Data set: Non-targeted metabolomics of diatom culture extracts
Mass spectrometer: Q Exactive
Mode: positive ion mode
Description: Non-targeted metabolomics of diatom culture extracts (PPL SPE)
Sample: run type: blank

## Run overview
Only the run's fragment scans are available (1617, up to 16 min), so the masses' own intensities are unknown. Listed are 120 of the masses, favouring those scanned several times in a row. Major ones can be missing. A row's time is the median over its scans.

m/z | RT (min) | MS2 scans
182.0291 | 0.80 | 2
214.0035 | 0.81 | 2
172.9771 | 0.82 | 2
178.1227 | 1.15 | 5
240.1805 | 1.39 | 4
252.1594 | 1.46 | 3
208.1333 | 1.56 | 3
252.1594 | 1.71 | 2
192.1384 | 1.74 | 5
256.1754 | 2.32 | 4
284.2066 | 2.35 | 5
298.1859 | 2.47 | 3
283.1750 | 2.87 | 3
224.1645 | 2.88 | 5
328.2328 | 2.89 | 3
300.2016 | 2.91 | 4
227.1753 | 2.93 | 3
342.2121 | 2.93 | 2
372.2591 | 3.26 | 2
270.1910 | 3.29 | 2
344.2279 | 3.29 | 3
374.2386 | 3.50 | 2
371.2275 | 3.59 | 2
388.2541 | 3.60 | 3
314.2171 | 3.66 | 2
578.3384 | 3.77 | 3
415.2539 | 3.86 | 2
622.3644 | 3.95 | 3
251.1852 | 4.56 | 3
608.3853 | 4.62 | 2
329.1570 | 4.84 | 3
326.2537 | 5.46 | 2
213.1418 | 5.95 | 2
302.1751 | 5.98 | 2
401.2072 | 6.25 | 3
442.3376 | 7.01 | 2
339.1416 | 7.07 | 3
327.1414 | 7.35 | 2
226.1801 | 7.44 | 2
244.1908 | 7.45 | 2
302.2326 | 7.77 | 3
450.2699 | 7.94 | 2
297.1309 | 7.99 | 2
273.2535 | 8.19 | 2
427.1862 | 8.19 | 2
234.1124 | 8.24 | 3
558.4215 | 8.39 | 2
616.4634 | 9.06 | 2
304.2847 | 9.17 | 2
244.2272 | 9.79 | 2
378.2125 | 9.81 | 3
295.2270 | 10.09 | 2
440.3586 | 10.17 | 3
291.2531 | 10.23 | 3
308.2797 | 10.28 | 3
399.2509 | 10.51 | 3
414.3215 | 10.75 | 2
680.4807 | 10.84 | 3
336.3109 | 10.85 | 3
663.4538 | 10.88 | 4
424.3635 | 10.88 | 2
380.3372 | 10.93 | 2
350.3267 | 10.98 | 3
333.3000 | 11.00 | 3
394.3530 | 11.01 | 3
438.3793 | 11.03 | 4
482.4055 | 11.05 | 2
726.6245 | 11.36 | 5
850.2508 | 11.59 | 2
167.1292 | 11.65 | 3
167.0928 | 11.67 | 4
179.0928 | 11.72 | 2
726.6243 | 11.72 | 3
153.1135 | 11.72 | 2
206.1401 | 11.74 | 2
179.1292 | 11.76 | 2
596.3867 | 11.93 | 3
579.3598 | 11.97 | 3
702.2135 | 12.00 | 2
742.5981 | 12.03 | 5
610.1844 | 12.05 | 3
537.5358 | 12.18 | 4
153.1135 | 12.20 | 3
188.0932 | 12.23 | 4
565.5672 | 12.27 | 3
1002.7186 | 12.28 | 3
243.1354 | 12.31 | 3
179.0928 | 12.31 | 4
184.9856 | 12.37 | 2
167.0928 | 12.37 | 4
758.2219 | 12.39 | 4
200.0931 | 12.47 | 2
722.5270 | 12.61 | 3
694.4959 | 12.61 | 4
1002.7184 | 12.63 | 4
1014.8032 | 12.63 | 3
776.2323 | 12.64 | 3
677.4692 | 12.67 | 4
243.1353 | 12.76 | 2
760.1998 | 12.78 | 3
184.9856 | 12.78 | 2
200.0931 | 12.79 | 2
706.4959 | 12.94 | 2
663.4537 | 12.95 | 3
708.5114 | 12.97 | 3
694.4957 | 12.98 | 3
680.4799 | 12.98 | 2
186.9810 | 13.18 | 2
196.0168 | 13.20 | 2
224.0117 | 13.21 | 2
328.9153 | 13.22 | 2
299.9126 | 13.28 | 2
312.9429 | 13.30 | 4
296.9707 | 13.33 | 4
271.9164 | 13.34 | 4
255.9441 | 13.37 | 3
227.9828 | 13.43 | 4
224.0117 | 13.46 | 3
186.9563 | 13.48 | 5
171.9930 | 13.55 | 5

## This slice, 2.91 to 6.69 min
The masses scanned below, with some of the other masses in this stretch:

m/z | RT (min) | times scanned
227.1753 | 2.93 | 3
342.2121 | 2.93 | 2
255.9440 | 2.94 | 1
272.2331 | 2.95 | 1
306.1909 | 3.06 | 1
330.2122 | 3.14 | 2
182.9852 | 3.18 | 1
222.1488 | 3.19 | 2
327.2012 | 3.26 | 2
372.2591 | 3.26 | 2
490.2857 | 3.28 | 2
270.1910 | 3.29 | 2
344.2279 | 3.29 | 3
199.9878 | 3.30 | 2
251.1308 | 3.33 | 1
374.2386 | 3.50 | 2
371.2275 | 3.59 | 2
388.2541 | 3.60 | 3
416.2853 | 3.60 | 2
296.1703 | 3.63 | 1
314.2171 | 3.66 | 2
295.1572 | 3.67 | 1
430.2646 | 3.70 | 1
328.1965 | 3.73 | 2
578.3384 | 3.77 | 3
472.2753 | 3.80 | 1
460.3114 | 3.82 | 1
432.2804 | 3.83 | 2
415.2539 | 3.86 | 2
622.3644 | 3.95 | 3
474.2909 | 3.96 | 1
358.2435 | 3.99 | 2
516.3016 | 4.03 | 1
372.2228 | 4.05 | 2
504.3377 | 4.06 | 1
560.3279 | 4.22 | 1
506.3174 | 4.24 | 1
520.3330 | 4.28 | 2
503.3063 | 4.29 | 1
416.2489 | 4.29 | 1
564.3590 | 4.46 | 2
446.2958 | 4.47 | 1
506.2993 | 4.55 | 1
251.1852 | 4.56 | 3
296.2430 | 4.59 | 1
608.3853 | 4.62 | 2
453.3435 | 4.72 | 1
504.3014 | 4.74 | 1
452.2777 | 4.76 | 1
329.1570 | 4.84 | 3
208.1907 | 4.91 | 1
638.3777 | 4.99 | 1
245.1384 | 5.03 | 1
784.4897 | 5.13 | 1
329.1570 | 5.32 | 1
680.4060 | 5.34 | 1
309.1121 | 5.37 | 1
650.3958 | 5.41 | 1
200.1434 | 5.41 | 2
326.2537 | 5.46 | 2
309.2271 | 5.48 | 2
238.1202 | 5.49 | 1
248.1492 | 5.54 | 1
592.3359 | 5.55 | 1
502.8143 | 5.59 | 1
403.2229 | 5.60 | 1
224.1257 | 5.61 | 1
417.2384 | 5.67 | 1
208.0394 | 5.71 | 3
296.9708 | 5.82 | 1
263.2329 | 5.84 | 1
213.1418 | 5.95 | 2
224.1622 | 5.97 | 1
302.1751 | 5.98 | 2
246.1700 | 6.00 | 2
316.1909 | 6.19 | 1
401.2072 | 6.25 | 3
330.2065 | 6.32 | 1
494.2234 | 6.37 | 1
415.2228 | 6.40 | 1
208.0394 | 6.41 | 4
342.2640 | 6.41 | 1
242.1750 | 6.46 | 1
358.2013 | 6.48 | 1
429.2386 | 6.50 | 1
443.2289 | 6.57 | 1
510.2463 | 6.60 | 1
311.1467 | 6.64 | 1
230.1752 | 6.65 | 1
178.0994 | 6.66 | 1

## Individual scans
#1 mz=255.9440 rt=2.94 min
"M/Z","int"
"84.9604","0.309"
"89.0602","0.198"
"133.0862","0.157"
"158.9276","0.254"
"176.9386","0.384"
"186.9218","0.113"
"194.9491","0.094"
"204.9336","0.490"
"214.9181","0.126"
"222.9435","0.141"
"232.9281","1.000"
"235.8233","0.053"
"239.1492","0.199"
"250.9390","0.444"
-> Reads as inorganic or metal-containing ion. (p = 0.80)

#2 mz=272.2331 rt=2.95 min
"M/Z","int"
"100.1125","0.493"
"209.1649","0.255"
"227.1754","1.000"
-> Precursor loses C2H7N to 227.1754. By mass alone: 100.1125 C6H14N+.

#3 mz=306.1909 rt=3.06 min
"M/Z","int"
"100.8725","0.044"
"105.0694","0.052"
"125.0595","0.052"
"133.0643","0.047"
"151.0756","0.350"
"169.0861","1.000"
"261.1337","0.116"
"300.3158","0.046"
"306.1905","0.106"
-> Precursor loses C2H7N to 261.1337. Tentative formulas, best first: C14H28NO6+ 0.13.

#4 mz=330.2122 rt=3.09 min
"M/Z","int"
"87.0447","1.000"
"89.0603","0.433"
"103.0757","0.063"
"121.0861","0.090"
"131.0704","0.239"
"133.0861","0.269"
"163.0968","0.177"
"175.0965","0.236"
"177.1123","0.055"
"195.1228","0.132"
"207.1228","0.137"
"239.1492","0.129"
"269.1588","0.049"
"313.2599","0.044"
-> C13H32NO8+; most likely C13H28O8 as [M+NH4]+. No structure assigned. (p = 0.81). Class: Organooxygen compounds.
Chance of each structure for C13H28O8 [M+NH4]+:
OCCOCCOCCOCCOCCOCC(O)CO 6%
COC(O)COCCOCCOCCOCCOCCO 5%
other 89%
Peak assignments:
87.0447: C4H7O2+
89.0603: C4H9O2+
103.0757: C5H11O2+
121.0861: C5H13O3+
131.0704: C6H11O3+
133.0861: C6H13O3+
163.0968: C7H15O4+
175.0965: C8H15O4+
177.1123: C8H17O4+
195.1228: C8H19O5+
239.1492: C10H23O6+ loss of C3H9NO2

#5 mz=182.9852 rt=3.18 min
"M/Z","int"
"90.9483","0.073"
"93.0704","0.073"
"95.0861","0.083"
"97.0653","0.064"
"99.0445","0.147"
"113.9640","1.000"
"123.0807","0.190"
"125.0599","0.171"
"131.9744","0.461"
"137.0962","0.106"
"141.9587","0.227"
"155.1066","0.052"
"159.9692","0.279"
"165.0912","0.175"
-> Probably not a sample metabolite as such: iron adduct ion, FeC5H7N2O2+. (p = 0.93)

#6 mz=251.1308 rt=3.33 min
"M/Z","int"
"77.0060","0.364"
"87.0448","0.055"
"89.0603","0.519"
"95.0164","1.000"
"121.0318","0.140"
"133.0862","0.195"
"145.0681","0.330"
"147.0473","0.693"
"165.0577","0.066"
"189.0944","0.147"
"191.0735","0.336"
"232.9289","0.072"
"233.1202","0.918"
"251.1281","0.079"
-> Precursor loses H2O to 233.1202. By mass alone: 133.0862 C6H13O3+, 89.0603 C4H9O2+, 87.0448 C4H7O2+. Often a marker: 133.0862 (polyethylene glycol unit), 89.0603 (polyethylene glycol unit); isomers are possible.

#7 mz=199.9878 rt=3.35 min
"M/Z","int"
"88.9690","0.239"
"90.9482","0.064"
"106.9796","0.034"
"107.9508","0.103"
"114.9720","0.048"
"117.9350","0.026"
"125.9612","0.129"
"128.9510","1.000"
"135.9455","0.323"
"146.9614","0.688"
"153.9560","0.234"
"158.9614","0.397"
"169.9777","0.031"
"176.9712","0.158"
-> Reads as inorganic or metal-containing ion. (p = 0.80)

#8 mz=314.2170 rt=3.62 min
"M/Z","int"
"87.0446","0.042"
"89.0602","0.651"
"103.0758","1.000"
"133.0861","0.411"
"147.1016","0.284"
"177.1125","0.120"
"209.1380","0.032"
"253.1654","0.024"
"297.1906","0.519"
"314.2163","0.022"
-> [M+NH4]+ of C13H28O7, probably hexaethylene glycol monomethyl ether, COCCOCCOCCOCCOCCOCCO. (p = 0.80). Class: Organooxygen compounds.
Chance of each structure for C13H28O7 [M+NH4]+:
hexaethylene glycol monomethyl ether, COCCOCCOCCOCCOCCOCCO 80%
other 20%
Peak assignments:
87.0446: C4H7O2+
89.0602: C4H9O2+
103.0758: C5H11O2+ (piece *CCOCCOC)
133.0861: C6H13O3+
147.1016: C7H15O3+ (piece *CCOCCOCCOC)
314.2163: C13H32NO7+ precursor

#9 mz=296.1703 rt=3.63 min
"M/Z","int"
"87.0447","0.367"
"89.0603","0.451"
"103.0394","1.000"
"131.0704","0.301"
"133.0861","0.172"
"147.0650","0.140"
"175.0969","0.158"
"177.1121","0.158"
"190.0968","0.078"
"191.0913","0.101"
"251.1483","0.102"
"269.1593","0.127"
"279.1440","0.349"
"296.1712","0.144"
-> Tentatively 1,4,7,10,13,16-hexaoxacyclooctadecan-2-one, O=C1COCCOCCOCCOCCOCCO1 (C12H22O7, [M+NH4]+). (p = 0.66).
Chance of each structure for C12H22O7 [M+NH4]+:
1,4,7,10,13,16-hexaoxacyclooctadecan-2-one, O=C1COCCOCCOCCOCCOCCO1 66%
other 34%
Peak assignments:
87.0447: C4H7O2+
89.0603: C4H9O2+
103.0394: C4H7O3+
131.0704: C6H11O3+
133.0861: C6H13O3+
147.0650: C6H11O4+
175.0969: C8H15O4+
177.1121: C8H17O4+
191.0913: C8H15O5+
279.1440: C12H23O7+ loss of NH3
296.1712: C12H26NO7+ precursor

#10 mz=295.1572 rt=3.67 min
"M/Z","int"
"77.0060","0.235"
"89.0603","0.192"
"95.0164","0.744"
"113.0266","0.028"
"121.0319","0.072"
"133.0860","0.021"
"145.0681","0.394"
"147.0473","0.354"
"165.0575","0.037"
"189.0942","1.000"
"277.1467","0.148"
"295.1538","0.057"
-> Precursor loses H2O to 277.1467. By mass alone: 89.0603 C4H9O2+. Often a marker: 89.0603 (polyethylene glycol unit); isomers are possible.

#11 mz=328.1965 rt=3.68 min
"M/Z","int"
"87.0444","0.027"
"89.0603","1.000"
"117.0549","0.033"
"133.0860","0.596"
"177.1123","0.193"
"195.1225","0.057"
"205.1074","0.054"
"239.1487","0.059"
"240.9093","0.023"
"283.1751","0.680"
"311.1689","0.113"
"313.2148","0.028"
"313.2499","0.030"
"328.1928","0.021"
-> [M+NH4]+ of C13H26O8, probably O=COCCOCCOCCOCCOCCOCCO. (p = 0.73). Class: Carboxylic acids and derivatives.
Chance of each structure for C13H26O8 [M+NH4]+:
O=COCCOCCOCCOCCOCCOCCO 73%
other 27%
Peak assignments:
89.0603: C4H9O2+ (piece *CCOCCO)
133.0860: C6H13O3+ (piece *CCOCCOCCO)
177.1123: C8H17O4+ (piece *CCOCCOCCOCCO)
195.1225: C8H19O5+

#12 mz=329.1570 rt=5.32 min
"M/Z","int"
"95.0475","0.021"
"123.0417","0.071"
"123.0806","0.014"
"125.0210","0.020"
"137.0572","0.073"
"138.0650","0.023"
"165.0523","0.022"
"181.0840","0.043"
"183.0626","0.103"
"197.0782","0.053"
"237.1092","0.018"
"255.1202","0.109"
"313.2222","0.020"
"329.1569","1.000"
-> C14H26NaO7+; most likely C14H26O7 as [M+Na]+. No structure assigned. (p = 0.81).
Peak assignments:
95.0475: C4H8NaO+
123.0417: C5H8NaO2+
123.0806: C8H11O+
125.0210: C4H6NaO3+
137.0572: C6H10NaO2+
165.0523: C7H10NaO3+
181.0840: C8H14NaO3+
183.0626: C7H12NaO4+
197.0782: C8H14NaO4+
329.1569: C14H26NaO7+ precursor

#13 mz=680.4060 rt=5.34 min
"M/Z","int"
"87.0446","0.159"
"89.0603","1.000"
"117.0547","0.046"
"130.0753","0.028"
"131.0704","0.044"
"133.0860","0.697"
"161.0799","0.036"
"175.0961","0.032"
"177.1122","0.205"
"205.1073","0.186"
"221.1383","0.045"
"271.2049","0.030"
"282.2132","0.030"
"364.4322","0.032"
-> C29H62NO16+; most likely C29H58O16 as [M+NH4]+. No structure assigned. (p = 0.84). Class: Carboxylic acids and derivatives.
Chance of each structure for C29H58O16 [M+NH4]+:
O=C(O)CCOCCOCCOCCOCCOCCOCCOCCOCCOCCOCCOCCOCCOCCO 21%
COC(=O)COCCOCCOCCOCCOCCOCCOCCOCCOCCOCCOCCOCCOCCO 11%
O=COCCOCCOCCOCCOCCOCCOCCOCCOCCOCCOCCOCCOCCOCCO (in silico) 4%
other 64%
Peak assignments:
87.0446: C4H7O2+
89.0603: C4H9O2+
117.0547: C5H9O3+
131.0704: C6H11O3+
133.0860: C6H13O3+
177.1122: C8H17O4+
205.1073: C9H17O5+
221.1383: C10H21O5+

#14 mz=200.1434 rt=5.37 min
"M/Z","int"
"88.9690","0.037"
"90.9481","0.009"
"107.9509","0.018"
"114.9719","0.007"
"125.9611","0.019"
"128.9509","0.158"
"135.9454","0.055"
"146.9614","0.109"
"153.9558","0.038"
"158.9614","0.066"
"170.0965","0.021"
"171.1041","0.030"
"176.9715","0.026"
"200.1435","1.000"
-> Reads as inorganic or metal-containing ion. (p = 0.80)

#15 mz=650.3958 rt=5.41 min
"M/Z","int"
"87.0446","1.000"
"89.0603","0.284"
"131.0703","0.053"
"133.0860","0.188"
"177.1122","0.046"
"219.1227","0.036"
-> [M+NH4]+ of C28H56O15, probably CC(=O)OCCOCCOCCOCCOCCOCCOCCOCCOCCOCCOCCOCCOCCO. (p = 0.75). Class: Carboxylic acids and derivatives.
Chance of each structure for C28H56O15 [M+NH4]+:
CC(=O)OCCOCCOCCOCCOCCOCCOCCOCCOCCOCCOCCOCCOCCO 75%
other 25%
Peak assignments:
87.0446: C4H7O2+
89.0603: C4H9O2+
131.0703: C6H11O3+
133.0860: C6H13O3+
177.1122: C8H17O4+

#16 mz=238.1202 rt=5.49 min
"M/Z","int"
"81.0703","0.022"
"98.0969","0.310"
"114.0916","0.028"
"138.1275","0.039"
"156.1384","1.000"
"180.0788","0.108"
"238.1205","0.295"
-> Tentative formulas, best first: C9H21NO4P+ 0.70. Assuming C9H21NO4P+: fragment formulas: 180.0788 C6H15NO3P+, 156.1384 C9H18NO+, 98.0969 C6H12N+.

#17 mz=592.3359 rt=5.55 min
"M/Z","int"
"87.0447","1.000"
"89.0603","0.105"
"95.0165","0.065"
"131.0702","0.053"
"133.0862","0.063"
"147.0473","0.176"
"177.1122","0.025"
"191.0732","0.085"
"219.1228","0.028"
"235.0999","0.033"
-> By mass alone: 133.0862 C6H13O3+, 89.0603 C4H9O2+, 87.0447 C4H7O2+.

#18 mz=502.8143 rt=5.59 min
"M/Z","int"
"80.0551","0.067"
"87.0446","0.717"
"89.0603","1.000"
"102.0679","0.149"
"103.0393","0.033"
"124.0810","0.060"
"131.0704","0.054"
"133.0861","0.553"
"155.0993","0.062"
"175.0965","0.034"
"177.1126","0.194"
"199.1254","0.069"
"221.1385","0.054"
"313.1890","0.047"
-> By mass alone: 133.0861 C6H13O3+, 131.0704 C6H11O3+, 89.0603 C4H9O2+, 87.0446 C4H7O2+. Often a marker: 133.0861 (polyethylene glycol unit), 89.0603 (polyethylene glycol unit); isomers are possible.

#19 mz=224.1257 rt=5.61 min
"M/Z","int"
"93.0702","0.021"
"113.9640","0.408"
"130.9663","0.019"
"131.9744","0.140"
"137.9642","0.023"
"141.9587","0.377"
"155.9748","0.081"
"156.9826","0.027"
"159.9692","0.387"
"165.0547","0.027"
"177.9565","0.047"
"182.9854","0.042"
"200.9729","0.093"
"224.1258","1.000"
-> Reads as inorganic or metal-containing ion. (p = 0.80)

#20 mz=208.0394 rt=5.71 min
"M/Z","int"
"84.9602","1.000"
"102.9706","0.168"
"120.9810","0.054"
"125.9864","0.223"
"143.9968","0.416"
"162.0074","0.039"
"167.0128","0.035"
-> Probably not a sample metabolite as such: calcium adduct ion, CaC7H10N3O2+. (p = 0.80)

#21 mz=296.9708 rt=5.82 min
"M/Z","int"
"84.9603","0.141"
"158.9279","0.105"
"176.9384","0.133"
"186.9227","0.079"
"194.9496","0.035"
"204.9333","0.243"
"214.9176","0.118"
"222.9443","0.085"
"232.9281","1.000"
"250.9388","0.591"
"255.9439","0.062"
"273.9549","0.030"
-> Reads as inorganic or metal-containing ion. (p = 0.80)

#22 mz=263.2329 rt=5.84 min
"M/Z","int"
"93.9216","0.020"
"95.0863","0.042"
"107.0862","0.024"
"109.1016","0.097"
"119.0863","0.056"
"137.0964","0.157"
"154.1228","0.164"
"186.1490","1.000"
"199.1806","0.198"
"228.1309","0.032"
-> Tentative formulas, best first: C13H31N2O3+ 0.36.

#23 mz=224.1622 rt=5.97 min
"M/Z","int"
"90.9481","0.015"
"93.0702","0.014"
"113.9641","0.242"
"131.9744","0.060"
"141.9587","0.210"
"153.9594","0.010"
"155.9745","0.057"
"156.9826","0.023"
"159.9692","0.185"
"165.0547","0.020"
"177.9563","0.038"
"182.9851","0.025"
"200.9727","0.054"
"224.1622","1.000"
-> Ion formula C11H23NNaO2+; adduct and structure open. Another ion of the same compound would help confirm this.

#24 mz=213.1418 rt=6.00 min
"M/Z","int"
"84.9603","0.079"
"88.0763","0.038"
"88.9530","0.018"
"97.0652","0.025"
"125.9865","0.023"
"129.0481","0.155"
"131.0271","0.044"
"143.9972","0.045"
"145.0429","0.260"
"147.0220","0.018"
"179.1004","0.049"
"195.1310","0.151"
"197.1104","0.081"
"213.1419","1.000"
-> Precursor loses H2O to 195.1310.

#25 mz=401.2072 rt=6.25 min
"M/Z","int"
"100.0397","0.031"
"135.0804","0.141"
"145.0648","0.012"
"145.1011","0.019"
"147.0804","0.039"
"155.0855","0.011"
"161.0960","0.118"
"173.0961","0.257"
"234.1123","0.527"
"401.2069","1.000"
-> C22H29N2O5+; most likely C22H28N2O5 as [M+H]+. No structure assigned.

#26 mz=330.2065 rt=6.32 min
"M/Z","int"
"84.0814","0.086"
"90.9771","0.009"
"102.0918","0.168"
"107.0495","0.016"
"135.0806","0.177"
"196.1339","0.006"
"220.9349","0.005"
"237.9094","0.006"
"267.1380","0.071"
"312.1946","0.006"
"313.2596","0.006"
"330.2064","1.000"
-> Tentatively CN(C)CC(O)COc1ccc(C(C)(C)c2ccc(O)cc2)cc1 or a related isomer (C20H27NO3, [M+H]+). (p = 0.51). Class: Benzene and substituted derivatives.
Chance of each structure for C20H27NO3 [M+H]+:
CN(C)CC(O)COc1ccc(C(C)(C)c2ccc(O)cc2)cc1 35%
CCNCC(O)COc1ccc(C(C)(C)c2ccc(O)cc2)cc1 (in silico) 7%
other 58%
Peak assignments:
84.0814: C5H10N+
102.0918: C5H12NO+
107.0495: C7H7O+
135.0806: C9H11O+
267.1380: C18H19O2+
330.2064: C20H28NO3+ precursor

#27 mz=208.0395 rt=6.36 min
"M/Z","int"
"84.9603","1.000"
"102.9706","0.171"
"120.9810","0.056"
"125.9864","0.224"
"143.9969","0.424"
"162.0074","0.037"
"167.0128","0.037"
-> Probably not a sample metabolite as such: calcium adduct ion, CaC7H10N3O2+. (p = 0.80)

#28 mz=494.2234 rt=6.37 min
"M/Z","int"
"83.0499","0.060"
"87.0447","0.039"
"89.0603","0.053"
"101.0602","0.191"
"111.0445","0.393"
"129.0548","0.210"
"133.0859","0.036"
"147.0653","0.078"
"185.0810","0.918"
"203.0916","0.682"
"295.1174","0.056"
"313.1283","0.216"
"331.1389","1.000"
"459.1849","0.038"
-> Ion formula C21H36NO12+; adduct and structure open. (p = 0.99).
Peak assignments:
83.0499: C5H7O+
89.0603: C4H9O2+
101.0602: C5H9O2+
111.0445: C6H7O2+
129.0548: C6H9O3+
147.0653: C6H11O4+
185.0810: C9H13O4+
203.0916: C9H15O5+

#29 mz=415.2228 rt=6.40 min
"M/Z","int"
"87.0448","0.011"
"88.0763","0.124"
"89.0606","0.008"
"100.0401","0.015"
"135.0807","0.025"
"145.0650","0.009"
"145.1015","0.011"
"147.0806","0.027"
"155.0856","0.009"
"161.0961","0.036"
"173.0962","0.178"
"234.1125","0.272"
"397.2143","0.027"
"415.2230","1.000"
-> C23H31N2O5+; most likely C23H30N2O5 as [M+H]+. No structure assigned. (p = 0.87).
Peak assignments:
87.0448: C4H7O2+
88.0763: C4H10NO+
100.0401: C4H6NO2+
135.0807: C9H11O+
145.1015: C11H13+
147.0806: C10H11O+
161.0961: C11H13O+
173.0962: C12H13O+
234.1125: C13H16NO3+
397.2143: C23H29N2O4+ loss of H2O
415.2230: C23H31N2O5+ precursor

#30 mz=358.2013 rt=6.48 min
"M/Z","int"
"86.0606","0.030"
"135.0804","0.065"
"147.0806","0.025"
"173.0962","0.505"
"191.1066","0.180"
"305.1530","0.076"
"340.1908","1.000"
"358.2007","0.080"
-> Ion formula C21H28NO4+; adduct and structure open.

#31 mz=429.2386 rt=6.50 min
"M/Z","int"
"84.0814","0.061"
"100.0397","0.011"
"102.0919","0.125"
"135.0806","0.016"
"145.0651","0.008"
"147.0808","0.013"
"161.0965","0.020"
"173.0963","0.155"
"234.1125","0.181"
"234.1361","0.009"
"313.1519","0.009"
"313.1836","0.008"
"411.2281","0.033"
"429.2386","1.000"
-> C24H33N2O5+; most likely C24H32N2O5 as [M+H]+. No structure assigned. (p = 0.83).
Peak assignments:
84.0814: C5H10N+
100.0397: C4H6NO2+
102.0919: C5H12NO+
135.0806: C9H11O+
145.0651: C10H9O+
147.0808: C10H11O+
161.0965: C11H13O+
173.0963: C12H13O+
234.1125: C13H16NO3+
411.2281: C24H31N2O4+ loss of H2O
429.2386: C24H33N2O5+ precursor

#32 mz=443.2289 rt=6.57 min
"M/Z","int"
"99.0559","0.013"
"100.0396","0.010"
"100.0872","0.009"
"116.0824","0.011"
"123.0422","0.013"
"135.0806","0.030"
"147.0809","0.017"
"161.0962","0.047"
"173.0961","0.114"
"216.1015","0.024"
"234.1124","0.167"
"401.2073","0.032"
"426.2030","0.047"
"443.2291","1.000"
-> C23H31N4O5+; most likely C23H30N4O5 as [M+H]+. No structure assigned. (p = 0.75).
Peak assignments:
99.0559: C4H7N2O+
100.0396: C4H6NO2+
100.0872: C4H10N3+
116.0824: C4H10N3O+
135.0806: C9H11O+
147.0809: C10H11O+
161.0962: C11H13O+
173.0961: C12H13O+
216.1015: C11H12N4O+•
234.1124: C13H16NO3+
401.2073: C22H29N2O5+ loss of CH2N2
426.2030: C23H28N3O5+ loss of NH3
443.2291: C23H31N4O5+ precursor

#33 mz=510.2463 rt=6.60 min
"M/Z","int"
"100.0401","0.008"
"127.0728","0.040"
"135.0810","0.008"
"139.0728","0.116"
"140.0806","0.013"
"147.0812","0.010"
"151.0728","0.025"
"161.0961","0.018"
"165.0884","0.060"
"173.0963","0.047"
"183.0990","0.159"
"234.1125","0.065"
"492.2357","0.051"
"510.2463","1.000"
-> Tentative composition C25H32N7O5+. (p = 0.58).
Chance of each structure for C25H31N7O5 [M+H]+:
CC(C)(c1ccc(OCC(O)CNc2nc(N)nc(N)n2)cc1)c1ccc(OCC2CNC(=O)O2)cc1 (in silico) 19%
other 81%
Peak assignments:
100.0401: C4H6NO2+
135.0810: C9H11O+
147.0812: C10H11O+
161.0961: C11H13O+
173.0963: C12H13O+
234.1125: C13H16NO3+
492.2357: C25H30N7O4+ loss of H2O
510.2463: C25H32N7O5+ precursor

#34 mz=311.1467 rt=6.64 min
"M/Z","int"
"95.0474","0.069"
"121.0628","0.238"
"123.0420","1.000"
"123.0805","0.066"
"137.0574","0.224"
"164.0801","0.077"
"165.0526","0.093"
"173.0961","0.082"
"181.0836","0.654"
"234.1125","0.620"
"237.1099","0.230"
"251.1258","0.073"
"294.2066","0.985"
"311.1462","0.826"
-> Tentative composition C14H24NaO6+. This spectrum alone may not be enough to confirm it. (p = 0.60).
Peak assignments:
95.0474: C4H8NaO+
121.0628: C6H10NaO+
123.0420: C5H8NaO2+
123.0805: C8H11O+
137.0574: C6H10NaO2+
165.0526: C7H10NaO3+
173.0961: C12H13O+
181.0836: C8H14NaO3+
237.1099: C11H18NaO4+ loss of C3H6O2
251.1258: C12H20NaO4+ loss of C2H4O2
311.1462: C14H24NaO6+ precursor

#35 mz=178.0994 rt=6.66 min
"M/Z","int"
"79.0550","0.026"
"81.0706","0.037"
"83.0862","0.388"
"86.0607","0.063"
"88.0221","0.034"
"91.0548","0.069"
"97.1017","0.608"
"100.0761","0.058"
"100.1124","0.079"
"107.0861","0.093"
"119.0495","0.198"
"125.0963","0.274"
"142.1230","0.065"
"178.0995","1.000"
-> Tentatively 8-chlorooctanamide, NC(=O)CCCCCCCCl (C8H16ClNO, [M+H]+). (p = 0.63). Class: Fatty Acyls.
Chance of each structure for C8H16ClNO [M+H]+:
8-chlorooctanamide, NC(=O)CCCCCCCCl 63%
other 37%
Peak assignments:
79.0550: C6H7+
81.0706: C6H9+
83.0862: C6H11+ loss of C2H6ClNO
86.0607: C4H8NO+ loss of C4H9Cl
97.1017: C7H13+ loss of CH4ClNO
100.0761: C5H10NO+ loss of C3H7Cl
100.1124: C6H14N+ loss of C2H3ClO
142.1230: C8H16NO+ loss of HCl
178.0995: C8H17ClNO+ precursor

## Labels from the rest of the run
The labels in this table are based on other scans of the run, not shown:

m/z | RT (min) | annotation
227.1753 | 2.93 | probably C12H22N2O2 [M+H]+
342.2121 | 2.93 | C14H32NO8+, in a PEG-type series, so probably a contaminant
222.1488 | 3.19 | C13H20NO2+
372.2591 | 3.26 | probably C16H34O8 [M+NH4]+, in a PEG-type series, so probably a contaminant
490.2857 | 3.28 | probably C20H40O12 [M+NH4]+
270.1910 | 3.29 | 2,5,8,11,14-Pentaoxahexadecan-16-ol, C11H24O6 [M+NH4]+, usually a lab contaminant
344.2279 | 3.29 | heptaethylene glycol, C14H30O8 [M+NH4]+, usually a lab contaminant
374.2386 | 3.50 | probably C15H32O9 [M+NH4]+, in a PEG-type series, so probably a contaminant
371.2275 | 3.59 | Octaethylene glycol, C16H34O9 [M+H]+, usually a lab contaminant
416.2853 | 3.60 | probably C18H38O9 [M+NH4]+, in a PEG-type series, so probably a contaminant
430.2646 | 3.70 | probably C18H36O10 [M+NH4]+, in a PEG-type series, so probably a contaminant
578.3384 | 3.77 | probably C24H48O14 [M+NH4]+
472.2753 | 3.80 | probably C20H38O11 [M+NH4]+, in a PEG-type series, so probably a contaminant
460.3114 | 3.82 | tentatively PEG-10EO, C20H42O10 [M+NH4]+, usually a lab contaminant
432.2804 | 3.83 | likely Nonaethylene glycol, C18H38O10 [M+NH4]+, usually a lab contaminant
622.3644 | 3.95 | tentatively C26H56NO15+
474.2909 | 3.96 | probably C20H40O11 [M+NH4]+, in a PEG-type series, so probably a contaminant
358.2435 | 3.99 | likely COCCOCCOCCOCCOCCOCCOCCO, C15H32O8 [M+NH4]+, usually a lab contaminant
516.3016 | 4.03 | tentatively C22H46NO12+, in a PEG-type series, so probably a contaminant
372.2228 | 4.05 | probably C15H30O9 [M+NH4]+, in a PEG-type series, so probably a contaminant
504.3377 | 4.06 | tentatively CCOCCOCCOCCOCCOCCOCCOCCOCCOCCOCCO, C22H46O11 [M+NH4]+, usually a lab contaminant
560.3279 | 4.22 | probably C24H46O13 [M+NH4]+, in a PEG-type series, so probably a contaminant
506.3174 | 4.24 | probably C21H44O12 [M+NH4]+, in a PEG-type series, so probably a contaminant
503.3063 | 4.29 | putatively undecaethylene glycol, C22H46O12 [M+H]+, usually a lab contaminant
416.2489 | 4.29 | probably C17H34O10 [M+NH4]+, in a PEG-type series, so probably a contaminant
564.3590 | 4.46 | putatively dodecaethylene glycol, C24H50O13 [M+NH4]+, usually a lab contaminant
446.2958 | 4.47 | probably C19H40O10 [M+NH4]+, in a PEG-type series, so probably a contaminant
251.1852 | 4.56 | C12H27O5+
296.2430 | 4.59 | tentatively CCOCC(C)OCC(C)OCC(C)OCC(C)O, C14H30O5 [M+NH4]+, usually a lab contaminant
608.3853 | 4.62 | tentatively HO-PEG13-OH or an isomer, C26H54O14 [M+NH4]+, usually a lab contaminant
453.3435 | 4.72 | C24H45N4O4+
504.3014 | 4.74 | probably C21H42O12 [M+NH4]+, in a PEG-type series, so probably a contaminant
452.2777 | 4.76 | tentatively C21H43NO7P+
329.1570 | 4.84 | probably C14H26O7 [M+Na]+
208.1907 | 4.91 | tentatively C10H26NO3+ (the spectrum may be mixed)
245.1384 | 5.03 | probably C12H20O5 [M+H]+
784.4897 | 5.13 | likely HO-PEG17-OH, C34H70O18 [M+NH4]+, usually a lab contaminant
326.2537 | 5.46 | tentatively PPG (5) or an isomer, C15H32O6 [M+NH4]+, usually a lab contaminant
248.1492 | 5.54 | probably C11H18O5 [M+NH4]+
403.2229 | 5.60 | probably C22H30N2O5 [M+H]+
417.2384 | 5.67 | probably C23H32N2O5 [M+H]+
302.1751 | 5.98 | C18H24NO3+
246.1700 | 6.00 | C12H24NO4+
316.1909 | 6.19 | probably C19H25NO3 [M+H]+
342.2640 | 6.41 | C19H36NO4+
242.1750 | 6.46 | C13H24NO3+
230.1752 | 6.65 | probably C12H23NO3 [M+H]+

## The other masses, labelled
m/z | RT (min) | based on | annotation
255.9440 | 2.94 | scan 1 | probably an inorganic or metal-containing ion
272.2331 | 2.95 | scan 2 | unknown
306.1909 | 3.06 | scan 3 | unknown
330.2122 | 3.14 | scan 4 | probably C13H28O8 [M+NH4]+, in a PEG-type series, so probably a contaminant
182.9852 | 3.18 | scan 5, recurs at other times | probably an iron adduct ion (perhaps background, or a peak's tail)
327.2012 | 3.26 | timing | probably [M+H]+ of the molecule that gives 344.2279 (heptaethylene glycol), usually a lab contaminant
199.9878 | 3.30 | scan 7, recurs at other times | probably an inorganic or metal-containing ion (perhaps background, or a peak's tail)
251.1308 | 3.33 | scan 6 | unknown
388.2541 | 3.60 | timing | probably [M+NH4]+ of the molecule that gives 371.2275 (Octaethylene glycol), usually a lab contaminant
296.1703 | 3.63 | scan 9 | tentatively 1,4,7,10,13,16-hexaoxacyclooctadecan-2-one, C12H22O7 [M+NH4]+, usually a lab contaminant
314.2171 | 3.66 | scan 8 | likely hexaethylene glycol monomethyl ether, C13H28O7 [M+NH4]+, usually a lab contaminant
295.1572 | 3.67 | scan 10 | unknown
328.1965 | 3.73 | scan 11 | likely O=COCCOCCOCCOCCOCCOCCO, C13H26O8 [M+NH4]+, usually a lab contaminant
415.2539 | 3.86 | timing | probably [M+H]+ of the molecule that gives 432.2804 (likely Nonaethylene glycol), usually a lab contaminant
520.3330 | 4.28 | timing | probably [M+NH4]+ of the molecule that gives 503.3063 (putatively undecaethylene glycol), usually a lab contaminant
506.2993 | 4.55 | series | likely an ethoxylated polymer, in a series with steps of C2H4O
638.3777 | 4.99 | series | likely an ethoxylated polymer, in a series with steps of C2H4O
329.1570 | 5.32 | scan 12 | probably C14H26O7 [M+Na]+
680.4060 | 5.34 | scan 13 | probably C29H58O16 [M+NH4]+
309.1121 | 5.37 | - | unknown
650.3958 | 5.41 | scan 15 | likely CC(=O)OCCOCCOCCOCCOCCOCCOCCOCCOCCOCCOCCOCCOCCO, C28H56O15 [M+NH4]+, usually a lab contaminant
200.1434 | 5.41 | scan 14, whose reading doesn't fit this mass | unknown
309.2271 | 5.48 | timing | probably [M+H]+ of the molecule that gives 326.2537 (tentatively PPG (5) or an isomer), usually a lab contaminant
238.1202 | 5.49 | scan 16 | unknown
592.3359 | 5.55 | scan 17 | unknown
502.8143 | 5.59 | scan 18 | unknown
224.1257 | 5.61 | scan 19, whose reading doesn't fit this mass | unknown
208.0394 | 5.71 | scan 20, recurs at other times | probably a calcium adduct ion (perhaps background, or a peak's tail)
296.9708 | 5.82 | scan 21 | probably an inorganic or metal-containing ion
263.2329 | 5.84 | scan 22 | unknown
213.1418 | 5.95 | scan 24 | unknown
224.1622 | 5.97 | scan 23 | probably C11H23NNaO2+
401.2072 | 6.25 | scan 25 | probably C22H28N2O5 [M+H]+
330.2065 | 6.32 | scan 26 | tentatively CN(C)CC(O)COc1ccc(C(C)(C)c2ccc(O)cc2)cc1 or an isomer, C20H27NO3 [M+H]+, usually a lab contaminant
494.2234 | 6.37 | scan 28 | C21H36NO12+
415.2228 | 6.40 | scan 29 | probably C23H30N2O5 [M+H]+
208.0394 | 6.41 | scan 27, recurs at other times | probably a calcium adduct ion (perhaps background, or a peak's tail)
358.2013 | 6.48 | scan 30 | probably C21H28NO4+
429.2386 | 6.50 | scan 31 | probably C24H32N2O5 [M+H]+
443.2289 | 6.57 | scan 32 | probably C23H30N4O5 [M+H]+
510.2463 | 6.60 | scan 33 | tentatively C25H32N7O5+
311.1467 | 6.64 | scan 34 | tentatively C14H24NaO6+
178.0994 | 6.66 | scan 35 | tentatively 8-chlorooctanamide, C8H16ClNO [M+H]+

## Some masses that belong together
- At 3.29 min, 2 masses probably come from one molecule, heptaethylene glycol (C14H30O8), usually a lab contaminant: 344.2279 [M+NH4]+ and 327.2012 [M+H]+.
- At 3.59 min, 2 masses probably come from one molecule, Octaethylene glycol (C16H34O9), usually a lab contaminant: 371.2275 [M+H]+ and 388.2541 [M+NH4]+.
- At 3.83 min, 2 masses probably come from one molecule, likely Nonaethylene glycol (C18H38O10), usually a lab contaminant: 432.2804 [M+NH4]+ and 415.2539 [M+H]+.
- At 4.29 min, 2 masses probably come from one molecule, putatively undecaethylene glycol (C22H46O12), usually a lab contaminant: 503.3063 [M+H]+ and 520.3330 [M+NH4]+.
- At 5.46 min, 2 masses probably come from one molecule, tentatively PPG (5) or an isomer (C15H32O6), usually a lab contaminant: 326.2537 [M+NH4]+ and 309.2271 [M+H]+.